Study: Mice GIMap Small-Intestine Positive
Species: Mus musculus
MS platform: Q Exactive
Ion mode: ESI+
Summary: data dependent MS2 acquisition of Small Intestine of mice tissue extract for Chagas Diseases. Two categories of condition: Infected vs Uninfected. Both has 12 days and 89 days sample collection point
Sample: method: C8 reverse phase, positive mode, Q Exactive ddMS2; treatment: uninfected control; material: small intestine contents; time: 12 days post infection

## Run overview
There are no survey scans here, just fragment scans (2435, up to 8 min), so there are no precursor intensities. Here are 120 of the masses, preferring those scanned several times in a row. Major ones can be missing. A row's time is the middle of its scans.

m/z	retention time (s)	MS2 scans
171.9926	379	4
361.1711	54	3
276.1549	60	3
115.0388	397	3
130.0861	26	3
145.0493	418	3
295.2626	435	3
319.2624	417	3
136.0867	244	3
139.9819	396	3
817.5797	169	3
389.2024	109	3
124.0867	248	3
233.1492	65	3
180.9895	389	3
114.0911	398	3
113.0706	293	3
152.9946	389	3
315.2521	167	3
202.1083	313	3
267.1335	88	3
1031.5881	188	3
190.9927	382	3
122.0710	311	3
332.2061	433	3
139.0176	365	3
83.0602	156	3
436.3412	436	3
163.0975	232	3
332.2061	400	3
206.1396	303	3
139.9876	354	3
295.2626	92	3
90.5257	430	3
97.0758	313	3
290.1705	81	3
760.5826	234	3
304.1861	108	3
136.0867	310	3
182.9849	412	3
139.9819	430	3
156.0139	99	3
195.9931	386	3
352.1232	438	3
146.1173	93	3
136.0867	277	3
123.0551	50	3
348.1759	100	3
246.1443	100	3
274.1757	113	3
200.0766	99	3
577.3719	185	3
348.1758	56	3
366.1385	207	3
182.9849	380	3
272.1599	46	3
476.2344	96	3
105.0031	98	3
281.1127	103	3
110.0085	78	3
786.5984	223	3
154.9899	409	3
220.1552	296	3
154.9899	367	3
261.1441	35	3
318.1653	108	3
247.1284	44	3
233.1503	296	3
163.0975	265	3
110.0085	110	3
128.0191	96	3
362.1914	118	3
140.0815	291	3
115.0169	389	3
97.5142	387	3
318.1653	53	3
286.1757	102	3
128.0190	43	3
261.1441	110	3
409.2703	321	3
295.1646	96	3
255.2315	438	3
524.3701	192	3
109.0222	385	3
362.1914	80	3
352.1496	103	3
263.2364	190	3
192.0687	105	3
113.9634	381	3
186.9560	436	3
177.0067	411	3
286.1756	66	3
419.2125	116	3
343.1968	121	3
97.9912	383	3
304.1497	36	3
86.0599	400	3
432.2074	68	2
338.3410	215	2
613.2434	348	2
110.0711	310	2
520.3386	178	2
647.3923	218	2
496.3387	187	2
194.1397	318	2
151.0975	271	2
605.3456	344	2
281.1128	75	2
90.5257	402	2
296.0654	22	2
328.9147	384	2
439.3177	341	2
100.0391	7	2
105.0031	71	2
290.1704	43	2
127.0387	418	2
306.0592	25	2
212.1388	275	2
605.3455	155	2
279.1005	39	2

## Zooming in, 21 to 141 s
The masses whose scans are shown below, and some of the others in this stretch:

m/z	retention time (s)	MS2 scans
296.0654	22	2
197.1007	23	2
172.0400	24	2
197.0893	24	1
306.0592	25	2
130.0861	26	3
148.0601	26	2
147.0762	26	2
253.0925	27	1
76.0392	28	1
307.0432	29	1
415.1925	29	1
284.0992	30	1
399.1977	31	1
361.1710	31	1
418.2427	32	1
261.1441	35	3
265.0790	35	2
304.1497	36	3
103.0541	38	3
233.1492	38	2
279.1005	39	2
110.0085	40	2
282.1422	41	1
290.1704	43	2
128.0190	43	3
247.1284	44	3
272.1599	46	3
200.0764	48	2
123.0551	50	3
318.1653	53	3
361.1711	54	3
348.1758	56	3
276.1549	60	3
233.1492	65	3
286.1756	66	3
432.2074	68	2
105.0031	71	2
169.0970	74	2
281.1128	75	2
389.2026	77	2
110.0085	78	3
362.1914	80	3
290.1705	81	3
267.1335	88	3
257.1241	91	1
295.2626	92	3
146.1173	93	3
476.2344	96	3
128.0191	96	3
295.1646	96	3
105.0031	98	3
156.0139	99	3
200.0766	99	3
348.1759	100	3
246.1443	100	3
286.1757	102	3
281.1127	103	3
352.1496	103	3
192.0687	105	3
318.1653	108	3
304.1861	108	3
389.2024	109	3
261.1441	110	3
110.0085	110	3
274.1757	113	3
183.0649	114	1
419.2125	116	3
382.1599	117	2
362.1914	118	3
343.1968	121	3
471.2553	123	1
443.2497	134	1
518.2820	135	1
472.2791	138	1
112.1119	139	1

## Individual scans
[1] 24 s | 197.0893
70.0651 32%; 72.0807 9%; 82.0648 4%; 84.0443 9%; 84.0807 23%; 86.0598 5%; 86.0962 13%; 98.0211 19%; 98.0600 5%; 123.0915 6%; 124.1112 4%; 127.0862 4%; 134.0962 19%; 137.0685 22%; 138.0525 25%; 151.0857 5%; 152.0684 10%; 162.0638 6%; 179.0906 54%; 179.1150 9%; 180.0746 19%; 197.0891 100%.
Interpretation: Ion formula probably C7H14N2NaO3+. Confidence 0.69.
Fragment ions:
  70.0651: C4H8N+
  72.0807: C4H10N+
  82.0648: C5H8N+
  84.0443: C4H6NO+
  84.0807: C5H10N+
  86.0598: C4H8NO+
  86.0962: C5H12N+
  98.0211: C2H5NNaO2+ (loss of C5H9NO)
  98.0600: C5H8NO+ (loss of C2H6NNaO2)
  123.0915: C7H11N2+
  127.0862: C6H11N2O+ (loss of CH3NaO2)
  137.0685: C5H10N2NaO+ (loss of C2H4O2)
  138.0525: C5H9NNaO2+ (loss of C2H5NO)
  152.0684: C6H11NNaO2+ (loss of CH3NO)
  197.0891: C7H14N2NaO3+ precursor

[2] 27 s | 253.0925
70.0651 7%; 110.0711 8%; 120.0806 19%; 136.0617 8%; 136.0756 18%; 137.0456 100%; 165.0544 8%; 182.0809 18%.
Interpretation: Likely Deoxyinosine, O=c1[nH]cnc2c1ncn2C1CC(O)C(CO)O1 (C10H12N4O4, [M+H]+). Confidence 0.75.
Structure candidates for C10H12N4O4 [M+H]+, most likely first:
  Deoxyinosine, O=c1[nH]cnc2c1ncn2C1CC(O)C(CO)O1: 75%
  none of these: 25%
Fragment ions:
  70.0651: C4H8N+
  110.0711: C5H8N3+
  120.0806: C8H10N+
  136.0756: C8H10NO+
  137.0456: C5H5N4O+ (*n1cnc2c(=O)[nH]cnc21)
  182.0809: C9H12NO3+ (loss of CHN3O)

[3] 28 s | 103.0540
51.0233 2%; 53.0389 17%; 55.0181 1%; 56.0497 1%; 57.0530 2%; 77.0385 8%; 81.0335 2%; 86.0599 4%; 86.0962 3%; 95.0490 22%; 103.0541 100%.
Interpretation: Fragments with one fitting formula: 77.0385 C6H5+, 53.0389 C4H5+, 51.0233 C4H3+.

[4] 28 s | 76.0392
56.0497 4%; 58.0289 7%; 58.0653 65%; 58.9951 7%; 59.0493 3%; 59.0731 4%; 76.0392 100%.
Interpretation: C2H6NO2+; most likely C2H5NO2 as [M+H]+. No structure assigned.

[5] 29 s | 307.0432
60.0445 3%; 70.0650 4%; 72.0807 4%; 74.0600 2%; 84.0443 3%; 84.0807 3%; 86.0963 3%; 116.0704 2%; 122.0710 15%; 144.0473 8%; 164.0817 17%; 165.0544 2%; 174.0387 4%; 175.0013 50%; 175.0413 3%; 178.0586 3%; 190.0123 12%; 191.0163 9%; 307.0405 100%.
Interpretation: Neutral losses: C5H8O4 to 175.0013. Fragments with one fitting formula: 122.0710 C6H8N3+, 86.0963 C5H12N+, 84.0807 C5H10N+, 84.0443 C4H6NO+, 72.0807 C4H10N+, 70.0650 C4H8N+, 60.0445 C2H6NO+. Candidate ion formulas, none certain: C8H12N4O7P+, score 0.24.

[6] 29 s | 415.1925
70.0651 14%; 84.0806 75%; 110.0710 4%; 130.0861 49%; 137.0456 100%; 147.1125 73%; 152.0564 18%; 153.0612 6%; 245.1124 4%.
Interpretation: Fragments with one fitting formula: 147.1125 C6H15N2O2+, 137.0456 C5H5N4O+, 130.0861 C6H12NO2+, 84.0806 C5H10N+, 70.0651 C4H8N+. Often a marker: 84.0806 (lysine or pipecolate immonium); isomers are possible. Candidate ion formulas, none certain: C16H27N6O7+, score 0.43; C16H35N2O6S2+, score 0.13.

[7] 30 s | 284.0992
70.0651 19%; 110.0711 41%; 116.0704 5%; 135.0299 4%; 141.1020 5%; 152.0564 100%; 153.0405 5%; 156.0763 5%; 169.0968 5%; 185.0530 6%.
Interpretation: Ion formula probably C10H14N5O5+. This scan alone may not settle the call. Confidence 0.59.
Fragment ions:
  70.0651: C4H8N+
  110.0711: C5H8N3+
  116.0704: C5H10NO2+
  135.0299: C5H3N4O+
  141.1020: C7H13N2O+
  152.0564: C5H6N5O+
  153.0405: C5H5N4O2+
  156.0763: C6H10N3O2+
  169.0968: C8H13N2O2+

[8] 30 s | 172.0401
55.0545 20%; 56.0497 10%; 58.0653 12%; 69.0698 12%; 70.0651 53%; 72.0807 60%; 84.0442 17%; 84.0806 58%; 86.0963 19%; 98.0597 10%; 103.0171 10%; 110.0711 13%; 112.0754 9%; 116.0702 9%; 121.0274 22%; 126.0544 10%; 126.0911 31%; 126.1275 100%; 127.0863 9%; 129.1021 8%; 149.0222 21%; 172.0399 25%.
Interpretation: Ion formula probably C5H11NNaO2S+. Confidence 0.79.
Fragment ions:
  55.0545: C4H7+
  56.0497: C3H6N+
  58.0653: C3H8N+
  69.0698: C5H9+
  70.0651: C4H8N+
  72.0807: C4H10N+ (loss of CHNaO2S)
  84.0442: C4H6NO+
  84.0806: C5H10N+ (loss of HNaO2S)
  98.0597: C5H8NO+
  116.0702: C5H10NO2+ (loss of HNaS)
  172.0399: C5H11NNaO2S+ precursor

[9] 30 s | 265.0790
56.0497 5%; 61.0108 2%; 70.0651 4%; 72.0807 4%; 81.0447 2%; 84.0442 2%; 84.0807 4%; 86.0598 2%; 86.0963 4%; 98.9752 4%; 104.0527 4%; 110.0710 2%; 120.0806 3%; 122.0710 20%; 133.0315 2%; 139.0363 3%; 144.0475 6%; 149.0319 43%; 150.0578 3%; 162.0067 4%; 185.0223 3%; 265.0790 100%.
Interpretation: [M+Na]+ of C10H14N2O5; a weak lead is Thymidine, Cc1cn(C2CC(O)C(CO)O2)c(=O)[nH]c1=O or something close to it. Confidence 0.59.
Structure candidates for C10H14N2O5 [M+Na]+, most likely first:
  Thymidine, Cc1cn(C2CC(O)C(CO)O2)c(=O)[nH]c1=O: 34%
  Cc1cn(C2OCC(O)C2CO)c(=O)nc1O: 5%
  none of these: 61%
Fragment ions:
  56.0497: C3H6N+
  70.0651: C4H8N+
  72.0807: C4H10N+
  81.0447: C4H5N2+
  84.0442: C4H6NO+
  84.0807: C5H10N+
  86.0598: C4H8NO+
  86.0963: C5H12N+
  120.0806: C8H10N+
  139.0363: C5H8NaO3+
  149.0319: C5H6N2NaO2+
  265.0790: C10H14N2NaO5+ precursor

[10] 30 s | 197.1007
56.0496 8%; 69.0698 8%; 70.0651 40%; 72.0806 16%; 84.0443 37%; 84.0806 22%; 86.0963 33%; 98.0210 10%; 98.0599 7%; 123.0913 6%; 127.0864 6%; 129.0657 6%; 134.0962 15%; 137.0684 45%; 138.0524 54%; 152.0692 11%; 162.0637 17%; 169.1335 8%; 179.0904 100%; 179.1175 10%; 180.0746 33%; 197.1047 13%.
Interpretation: Likely Arginine, NC(N)=NCCCC(N)C(=O)O (C6H14N4O2, [M+Na]+). Confidence 0.78.
Structure candidates for C6H14N4O2 [M+Na]+, most likely first:
  Arginine, NC(N)=NCCCC(N)C(=O)O: 78%
  none of these: 22%
Fragment ions:
  56.0496: C3H6N+
  70.0651: C4H8N+
  72.0806: C4H10N+
  84.0443: C4H6NO+
  84.0806: C5H10N+
  86.0963: C5H12N+
  98.0210: C2H5NNaO2+ (loss of C4H9N3)
  98.0599: C5H8NO+ (loss of CH6N3NaO)
  127.0864: C6H11N2O+ (loss of H3N2NaO)
  129.0657: C5H9N2O2+ (loss of CH5N2Na)
  137.0684: C5H10N2NaO+ (loss of CH4N2O)
  138.0524: C5H9NNaO2+ (loss of CH5N3)
  179.0904: C6H12N4NaO+ (loss of H2O)
  180.0746: C6H11N3NaO2+ (loss of NH3)

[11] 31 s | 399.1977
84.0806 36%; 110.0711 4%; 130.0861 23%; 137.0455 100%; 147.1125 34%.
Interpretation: Candidate ion formulas, none certain: C16H27N6O6+, score 0.65. The first would be C16H26N6O6 as [M+H]+. Under C16H27N6O6+: fragment formulas: 147.1125 C6H15N2O2+, 137.0455 C5H5N4O+, 130.0861 C6H12NO2+, 110.0711 C5H8N3+, 84.0806 C5H10N+.

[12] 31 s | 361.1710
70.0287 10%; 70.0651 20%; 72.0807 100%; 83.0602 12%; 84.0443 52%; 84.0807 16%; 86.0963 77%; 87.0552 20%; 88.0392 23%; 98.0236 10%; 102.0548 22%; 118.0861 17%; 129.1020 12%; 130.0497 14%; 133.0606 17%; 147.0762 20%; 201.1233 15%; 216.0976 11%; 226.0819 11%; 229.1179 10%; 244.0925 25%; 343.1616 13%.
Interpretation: [M+H]+ of C14H24N4O7; a weak lead is Asp-Gln-Val, CC(C)C(NC(=O)C(CCC(N)=O)NC(=O)C(N)CC(=O)O)C(=O)O or something close to it. Confidence 0.51.
Fragment ions:
  70.0287: C3H4NO+
  70.0651: C4H8N+
  72.0807: C4H10N+
  83.0602: C4H7N2+
  84.0443: C4H6NO+
  84.0807: C5H10N+
  86.0963: C5H12N+
  87.0552: C3H7N2O+
  88.0392: C3H6NO2+
  98.0236: C4H4NO2+
  102.0548: C4H8NO2+
  118.0861: C5H12NO2+
  129.1020: C6H13N2O+
  130.0497: C5H8NO3+
  133.0606: C4H9N2O3+
  147.0762: C5H11N2O3+
  201.1233: C9H17N2O3+
  216.0976: C8H14N3O4+
  226.0819: C9H12N3O4+
  229.1179: C10H17N2O4+
  244.0925: C9H14N3O5+
  343.1616: C14H23N4O6+ (loss of H2O)

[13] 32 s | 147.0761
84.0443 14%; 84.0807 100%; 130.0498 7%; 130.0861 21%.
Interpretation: The ion is C5H11N2O3+.

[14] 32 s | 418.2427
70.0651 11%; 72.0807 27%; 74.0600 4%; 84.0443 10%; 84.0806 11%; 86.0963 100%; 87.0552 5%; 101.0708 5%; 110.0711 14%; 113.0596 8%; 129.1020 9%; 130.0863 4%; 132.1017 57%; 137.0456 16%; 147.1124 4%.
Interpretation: Ion formula probably C20H36NO8+. Confidence 0.57.
Fragment ions:
  70.0651: C4H8N+
  72.0807: C4H10N+
  74.0600: C3H8NO+
  84.0443: C4H6NO+
  84.0806: C5H10N+
  86.0963: C5H12N+
  113.0596: C6H9O2+
  130.0863: C6H12NO2+
  132.1017: C6H14NO2+

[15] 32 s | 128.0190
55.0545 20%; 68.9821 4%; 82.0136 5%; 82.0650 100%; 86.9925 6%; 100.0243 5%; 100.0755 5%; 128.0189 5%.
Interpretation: Unassigned.

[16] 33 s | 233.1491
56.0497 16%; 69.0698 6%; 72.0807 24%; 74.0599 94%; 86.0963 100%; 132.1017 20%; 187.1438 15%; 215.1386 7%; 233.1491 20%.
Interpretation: C10H21N2O4+; most likely C10H20N2O4 as [M+H]+. No structure assigned. Confidence 0.97.
Fragment ions:
  56.0497: C3H6N+
  69.0698: C5H9+
  72.0807: C4H10N+
  74.0599: C3H8NO+
  86.0963: C5H12N+
  132.1017: C6H14NO2+
  187.1438: C9H19N2O2+ (loss of CH2O2)
  215.1386: C10H19N2O3+ (loss of H2O)
  233.1491: C10H21N2O4+ precursor

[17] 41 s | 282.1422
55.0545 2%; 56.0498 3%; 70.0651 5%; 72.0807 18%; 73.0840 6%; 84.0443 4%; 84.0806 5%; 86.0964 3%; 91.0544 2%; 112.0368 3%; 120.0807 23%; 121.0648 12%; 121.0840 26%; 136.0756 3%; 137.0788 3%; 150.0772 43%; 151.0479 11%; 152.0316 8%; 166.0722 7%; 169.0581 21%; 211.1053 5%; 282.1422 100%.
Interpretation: C11H21N3NaO4+; most likely C11H21N3O4 as [M+Na]+. No structure assigned. Confidence 0.83.
Fragment ions:
  55.0545: C4H7+
  56.0498: C3H6N+
  70.0651: C4H8N+
  72.0807: C4H10N+
  84.0443: C4H6NO+
  84.0806: C5H10N+
  86.0964: C5H12N+
  91.0544: C7H7+
  112.0368: C3H7NNaO2+
  120.0807: C8H10N+
  121.0648: C8H9O+
  136.0756: C8H10NO+
  151.0479: C5H8N2NaO2+
  152.0316: C5H7NNaO3+
  169.0581: C5H10N2NaO3+
  211.1053: C8H16N2NaO3+ (loss of C3H5NO)
  282.1422: C11H21N3NaO4+ precursor

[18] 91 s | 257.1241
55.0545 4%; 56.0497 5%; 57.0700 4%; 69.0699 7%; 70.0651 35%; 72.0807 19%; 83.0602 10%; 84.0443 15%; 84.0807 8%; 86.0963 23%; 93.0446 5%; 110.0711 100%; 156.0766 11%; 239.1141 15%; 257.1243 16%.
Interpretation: [M+H]+ of C10H16N4O4; a weak lead is Histidylthreonine, CC(O)C(NC(=O)C(N)Cc1c[nH]cn1)C(=O)O or something close to it. Confidence 0.52.
Structure candidates for C10H16N4O4 [M+H]+, most likely first:
  Histidylthreonine, CC(O)C(NC(=O)C(N)Cc1c[nH]cn1)C(=O)O: 42%
  none of these: 58%
Fragment ions:
  55.0545: C4H7+
  56.0497: C3H6N+
  57.0700: C4H9+
  69.0699: C5H9+
  70.0651: C4H8N+
  72.0807: C4H10N+
  83.0602: C4H7N2+
  84.0443: C4H6NO+
  84.0807: C5H10N+
  86.0963: C5H12N+
  93.0446: C5H5N2+
  110.0711: C5H8N3+
  156.0766: C6H10N3O2+
  239.1141: C10H15N4O3+ (loss of H2O)
  257.1243: C10H17N4O4+ precursor

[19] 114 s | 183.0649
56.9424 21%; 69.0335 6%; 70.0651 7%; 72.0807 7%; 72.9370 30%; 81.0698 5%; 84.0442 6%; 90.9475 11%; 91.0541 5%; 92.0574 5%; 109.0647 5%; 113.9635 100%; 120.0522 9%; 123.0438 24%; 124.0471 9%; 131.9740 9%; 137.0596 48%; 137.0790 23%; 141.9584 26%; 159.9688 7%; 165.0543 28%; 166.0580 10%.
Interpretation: C9H11O4+; most likely C9H10O4 as [M+H]+. No structure assigned. Some main peaks are unassigned, so the spectrum may be mixed.

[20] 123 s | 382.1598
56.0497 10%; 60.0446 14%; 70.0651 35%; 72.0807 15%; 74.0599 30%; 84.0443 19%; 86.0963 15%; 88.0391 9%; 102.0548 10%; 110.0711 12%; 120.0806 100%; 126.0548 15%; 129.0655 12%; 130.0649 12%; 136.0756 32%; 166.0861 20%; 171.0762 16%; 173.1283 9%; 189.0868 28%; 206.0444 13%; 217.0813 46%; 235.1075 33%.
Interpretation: C17H24N3O7+; most likely C17H23N3O7 as [M+H]+. No structure assigned. Confidence 1.00.
Structure candidates for C17H23N3O7 [M+H]+, most likely first:
  Thr-Asp-Phe, CC(O)C(N)C(=O)NC(CC(=O)O)C(=O)NC(Cc1ccccc1)C(=O)O: 25%
  none of these: 75%
Fragment ions:
  56.0497: C3H6N+
  60.0446: C2H6NO+
  70.0651: C4H8N+
  72.0807: C4H10N+
  74.0599: C3H8NO+
  84.0443: C4H6NO+
  86.0963: C5H12N+
  88.0391: C3H6NO2+
  102.0548: C4H8NO2+
  110.0711: C5H8N3+
  120.0806: C8H10N+
  126.0548: C6H8NO2+
  129.0655: C5H9N2O2+
  130.0649: C9H8N+
  136.0756: C8H10NO+
  166.0861: C9H12NO2+
  171.0762: C7H11N2O3+
  173.1283: C8H17N2O2+
  189.0868: C7H13N2O4+
  206.0444: C10H8NO4+
  217.0813: C8H13N2O5+
  235.1075: C12H15N2O3+

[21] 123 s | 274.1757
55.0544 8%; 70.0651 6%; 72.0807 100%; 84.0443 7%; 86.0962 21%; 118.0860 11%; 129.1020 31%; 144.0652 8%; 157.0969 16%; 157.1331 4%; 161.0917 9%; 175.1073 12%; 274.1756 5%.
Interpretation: C12H24N3O4+; most likely C12H23N3O4 as [M+H]+. No structure assigned. Confidence 0.98.
Structure candidates for C12H23N3O4 [M+H]+, most likely first:
  Val-Gly-Val, CC(C)C(N)C(=O)NCC(=O)NC(C(=O)O)C(C)C: 39%
  Gly-Val-Val, CC(C)C(NC(=O)C(NC(=O)CN)C(C)C)C(=O)O: 4%
  none of these: 57%
Fragment ions:
  55.0544: C4H7+
  70.0651: C4H8N+
  72.0807: C4H10N+
  84.0443: C4H6NO+
  86.0962: C5H12N+
  118.0860: C5H12NO2+
  129.1020: C6H13N2O+
  144.0652: C6H10NO3+
  157.0969: C7H13N2O2+
  157.1331: C8H17N2O+
  161.0917: C6H13N2O3+
  175.1073: C7H15N2O3+ (loss of C5H9NO)
  274.1756: C12H24N3O4+ precursor

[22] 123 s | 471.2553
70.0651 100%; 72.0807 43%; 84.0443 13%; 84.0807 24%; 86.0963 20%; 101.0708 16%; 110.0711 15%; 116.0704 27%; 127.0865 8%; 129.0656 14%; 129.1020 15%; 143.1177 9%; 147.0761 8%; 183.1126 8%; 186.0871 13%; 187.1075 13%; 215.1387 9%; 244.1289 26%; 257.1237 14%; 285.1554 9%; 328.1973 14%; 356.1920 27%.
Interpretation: C20H35N6O7+; most likely C20H34N6O7 as [M+H]+. No structure assigned. Confidence 0.95.
Fragment ions:
  70.0651: C4H8N+
  72.0807: C4H10N+
  84.0443: C4H6NO+
  84.0807: C5H10N+
  86.0963: C5H12N+
  101.0708: C4H9N2O+
  110.0711: C5H8N3+
  116.0704: C5H10NO2+
  127.0865: C6H11N2O+
  129.0656: C5H9N2O2+
  129.1020: C6H13N2O+
  143.1177: C7H15N2O+
  147.0761: C5H11N2O3+
  183.1126: C9H15N2O2+
  186.0871: C7H12N3O3+
  187.1075: C8H15N2O3+
  215.1387: C10H19N2O3+
  244.1289: C10H18N3O4+
  257.1237: C10H17N4O4+
  285.1554: C12H21N4O4+
  328.1973: C14H26N5O4+
  356.1920: C15H26N5O5+

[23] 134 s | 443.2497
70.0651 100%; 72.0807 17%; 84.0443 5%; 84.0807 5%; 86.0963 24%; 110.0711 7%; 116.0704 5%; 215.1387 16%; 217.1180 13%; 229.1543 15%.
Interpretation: C20H35N4O7+; most likely C20H34N4O7 as [M+H]+. No structure assigned. Confidence 0.97.
Fragment ions:
  70.0651: C4H8N+
  72.0807: C4H10N+
  84.0443: C4H6NO+
  84.0807: C5H10N+
  86.0963: C5H12N+
  110.0711: C5H8N3+
  116.0704: C5H10NO2+
  215.1387: C10H19N2O3+
  217.1180: C9H17N2O4+
  229.1543: C11H21N2O3+

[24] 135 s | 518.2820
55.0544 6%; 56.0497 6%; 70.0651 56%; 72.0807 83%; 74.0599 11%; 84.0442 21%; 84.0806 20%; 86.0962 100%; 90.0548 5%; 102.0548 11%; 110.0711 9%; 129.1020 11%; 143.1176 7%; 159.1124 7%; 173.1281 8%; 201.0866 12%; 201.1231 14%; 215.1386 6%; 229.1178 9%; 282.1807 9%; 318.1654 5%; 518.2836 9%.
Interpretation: Fragments with one fitting formula: 173.1281 C8H17N2O2+, 159.1124 C7H15N2O2+, 143.1176 C7H15N2O+, 129.1020 C6H13N2O+, 110.0711 C5H8N3+, 102.0548 C4H8NO2+, 90.0548 C3H8NO2+, 86.0962 C5H12N+, 84.0806 C5H10N+, 84.0442 C4H6NO+, 74.0599 C3H8NO+, 72.0807 C4H10N+, 70.0651 C4H8N+, 56.0497 C3H6N+, 55.0544 C4H7+. Often a marker: 86.0962 (leucine or isoleucine immonium), 84.0806 (lysine or pipecolate immonium), 84.0442 (glutamate or glutamine fragment); isomers are possible.

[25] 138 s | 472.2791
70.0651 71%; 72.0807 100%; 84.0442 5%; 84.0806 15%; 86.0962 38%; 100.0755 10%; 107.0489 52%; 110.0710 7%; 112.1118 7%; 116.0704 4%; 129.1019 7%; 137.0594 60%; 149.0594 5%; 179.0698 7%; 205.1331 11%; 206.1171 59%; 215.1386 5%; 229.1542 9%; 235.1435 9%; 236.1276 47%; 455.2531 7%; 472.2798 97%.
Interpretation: C26H38N3O5+; most likely C26H37N3O5 as [M+H]+. No structure assigned. Confidence 0.91.
Structure candidates for C26H37N3O5 [M+H]+, most likely first:
  COc1cc(CCC(=O)NCCCN(CCCCN)C(=O)CCc2ccc(O)cc2)ccc1O (in silico): 12%
  COc1cc(CCC(=O)N(CCCCN)CCCNC(=O)CCc2ccc(O)cc2)ccc1O (in silico): 5%
  none of these: 83%
Fragment ions:
  70.0651: C4H8N+
  72.0807: C4H10N+
  84.0442: C4H6NO+
  84.0806: C5H10N+
  86.0962: C5H12N+
  100.0755: C5H10NO+
  107.0489: C7H7O+
  110.0710: C5H8N3+
  112.1118: C7H14N+
  116.0704: C5H10NO2+
  129.1019: C6H13N2O+
  137.0594: C8H9O2+
  149.0594: C9H9O2+
  179.0698: C10H11O3+
  205.1331: C12H17N2O+
  206.1171: C12H16NO2+
  215.1386: C10H19N2O3+
  229.1542: C11H21N2O3+
  235.1435: C13H19N2O2+
  236.1276: C13H18NO3+
  455.2531: C26H35N2O5+ (loss of NH3)
  472.2798: C26H38N3O5+ precursor

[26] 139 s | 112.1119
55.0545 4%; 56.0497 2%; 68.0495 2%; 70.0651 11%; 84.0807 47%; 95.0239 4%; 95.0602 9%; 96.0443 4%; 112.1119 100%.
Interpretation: The ion is C7H14N+. Confidence 1.00.
Fragment ions:
  55.0545: C4H7+ (loss of C3H7N)
  56.0497: C3H6N+ (loss of C4H8)
  68.0495: C4H6N+ (loss of C3H8)
  70.0651: C4H8N+ (loss of C3H6)
  84.0807: C5H10N+ (loss of C2H4)
  112.1119: C7H14N+ precursor

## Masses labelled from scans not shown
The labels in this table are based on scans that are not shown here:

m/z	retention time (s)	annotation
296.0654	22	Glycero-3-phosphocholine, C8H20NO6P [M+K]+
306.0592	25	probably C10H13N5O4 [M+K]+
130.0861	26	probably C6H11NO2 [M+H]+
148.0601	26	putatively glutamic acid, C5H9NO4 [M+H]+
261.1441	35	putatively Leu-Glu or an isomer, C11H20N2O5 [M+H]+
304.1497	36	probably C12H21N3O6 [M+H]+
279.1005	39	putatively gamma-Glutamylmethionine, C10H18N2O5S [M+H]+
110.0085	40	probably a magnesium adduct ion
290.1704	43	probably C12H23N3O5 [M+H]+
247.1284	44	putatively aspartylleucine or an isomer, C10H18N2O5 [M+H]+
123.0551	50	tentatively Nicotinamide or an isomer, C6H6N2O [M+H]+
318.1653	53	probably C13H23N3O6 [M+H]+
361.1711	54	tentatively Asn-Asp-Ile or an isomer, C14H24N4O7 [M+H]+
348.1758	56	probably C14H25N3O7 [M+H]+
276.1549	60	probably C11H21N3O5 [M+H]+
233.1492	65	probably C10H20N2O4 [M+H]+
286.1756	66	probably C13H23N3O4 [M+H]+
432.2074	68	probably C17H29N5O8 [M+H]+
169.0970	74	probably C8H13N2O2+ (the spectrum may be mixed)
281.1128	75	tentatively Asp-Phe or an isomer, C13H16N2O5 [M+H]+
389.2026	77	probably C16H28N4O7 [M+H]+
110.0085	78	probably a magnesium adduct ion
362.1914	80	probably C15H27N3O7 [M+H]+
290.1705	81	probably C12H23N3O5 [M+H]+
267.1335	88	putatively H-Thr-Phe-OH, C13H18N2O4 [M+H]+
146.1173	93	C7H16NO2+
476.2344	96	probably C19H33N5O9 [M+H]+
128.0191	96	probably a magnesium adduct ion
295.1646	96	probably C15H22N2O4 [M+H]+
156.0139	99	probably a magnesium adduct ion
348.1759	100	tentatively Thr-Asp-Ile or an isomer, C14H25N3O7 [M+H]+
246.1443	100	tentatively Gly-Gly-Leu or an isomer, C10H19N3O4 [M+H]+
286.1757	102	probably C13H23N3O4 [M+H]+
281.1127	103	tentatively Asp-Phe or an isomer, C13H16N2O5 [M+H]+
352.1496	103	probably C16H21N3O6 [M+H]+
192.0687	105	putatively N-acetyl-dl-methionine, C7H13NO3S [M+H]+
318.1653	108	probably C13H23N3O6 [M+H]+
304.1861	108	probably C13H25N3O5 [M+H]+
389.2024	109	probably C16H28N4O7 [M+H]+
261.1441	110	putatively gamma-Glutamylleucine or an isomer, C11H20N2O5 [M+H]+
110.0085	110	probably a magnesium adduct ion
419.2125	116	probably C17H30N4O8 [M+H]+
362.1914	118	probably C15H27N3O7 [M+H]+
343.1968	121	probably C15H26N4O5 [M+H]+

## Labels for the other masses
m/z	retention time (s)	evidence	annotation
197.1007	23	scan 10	likely Arginine, C6H14N4O2 [M+Na]+
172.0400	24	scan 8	tentatively C5H11NNaO2S+
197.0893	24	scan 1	tentatively C7H14N2NaO3+
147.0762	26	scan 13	probably C5H11N2O3+
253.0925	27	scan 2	likely Deoxyinosine, C10H12N4O4 [M+H]+
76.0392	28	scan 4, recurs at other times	probably C2H5NO2 [M+H]+ (perhaps background, or a peak's tail)
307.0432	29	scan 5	unknown
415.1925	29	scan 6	unknown
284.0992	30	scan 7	tentatively C10H14N5O5+
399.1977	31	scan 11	unknown
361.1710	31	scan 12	tentatively Asp-Gln-Val or an isomer, C14H24N4O7 [M+H]+
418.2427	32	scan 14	tentatively C20H36NO8+
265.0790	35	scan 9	tentatively Thymidine or an isomer, C10H14N2O5 [M+Na]+
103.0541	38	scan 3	unknown
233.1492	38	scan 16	probably C10H20N2O4 [M+H]+
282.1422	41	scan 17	probably C11H21N3O4 [M+Na]+
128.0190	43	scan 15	unknown
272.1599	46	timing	probably [M+H-H2O]+ of the molecule that gives 290.1704 (C12H23N3O5)
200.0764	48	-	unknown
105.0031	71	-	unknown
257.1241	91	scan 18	tentatively Histidylthreonine or an isomer, C10H16N4O4 [M+H]+
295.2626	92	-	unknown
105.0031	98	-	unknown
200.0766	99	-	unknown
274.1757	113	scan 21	probably C12H23N3O4 [M+H]+
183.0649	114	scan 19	probably C9H10O4 [M+H]+ (the spectrum may be mixed)
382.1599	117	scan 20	probably C17H23N3O7 [M+H]+
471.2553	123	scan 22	probably C20H34N6O7 [M+H]+
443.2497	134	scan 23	probably C20H34N4O7 [M+H]+
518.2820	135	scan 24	unknown
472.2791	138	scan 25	probably C26H37N3O5 [M+H]+
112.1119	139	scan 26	C7H14N+

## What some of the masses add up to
- At 43 s, 2 masses probably come from one molecule, C12H23N3O5: 290.1704 [M+H]+ and 272.1599 [M+H-H2O]+.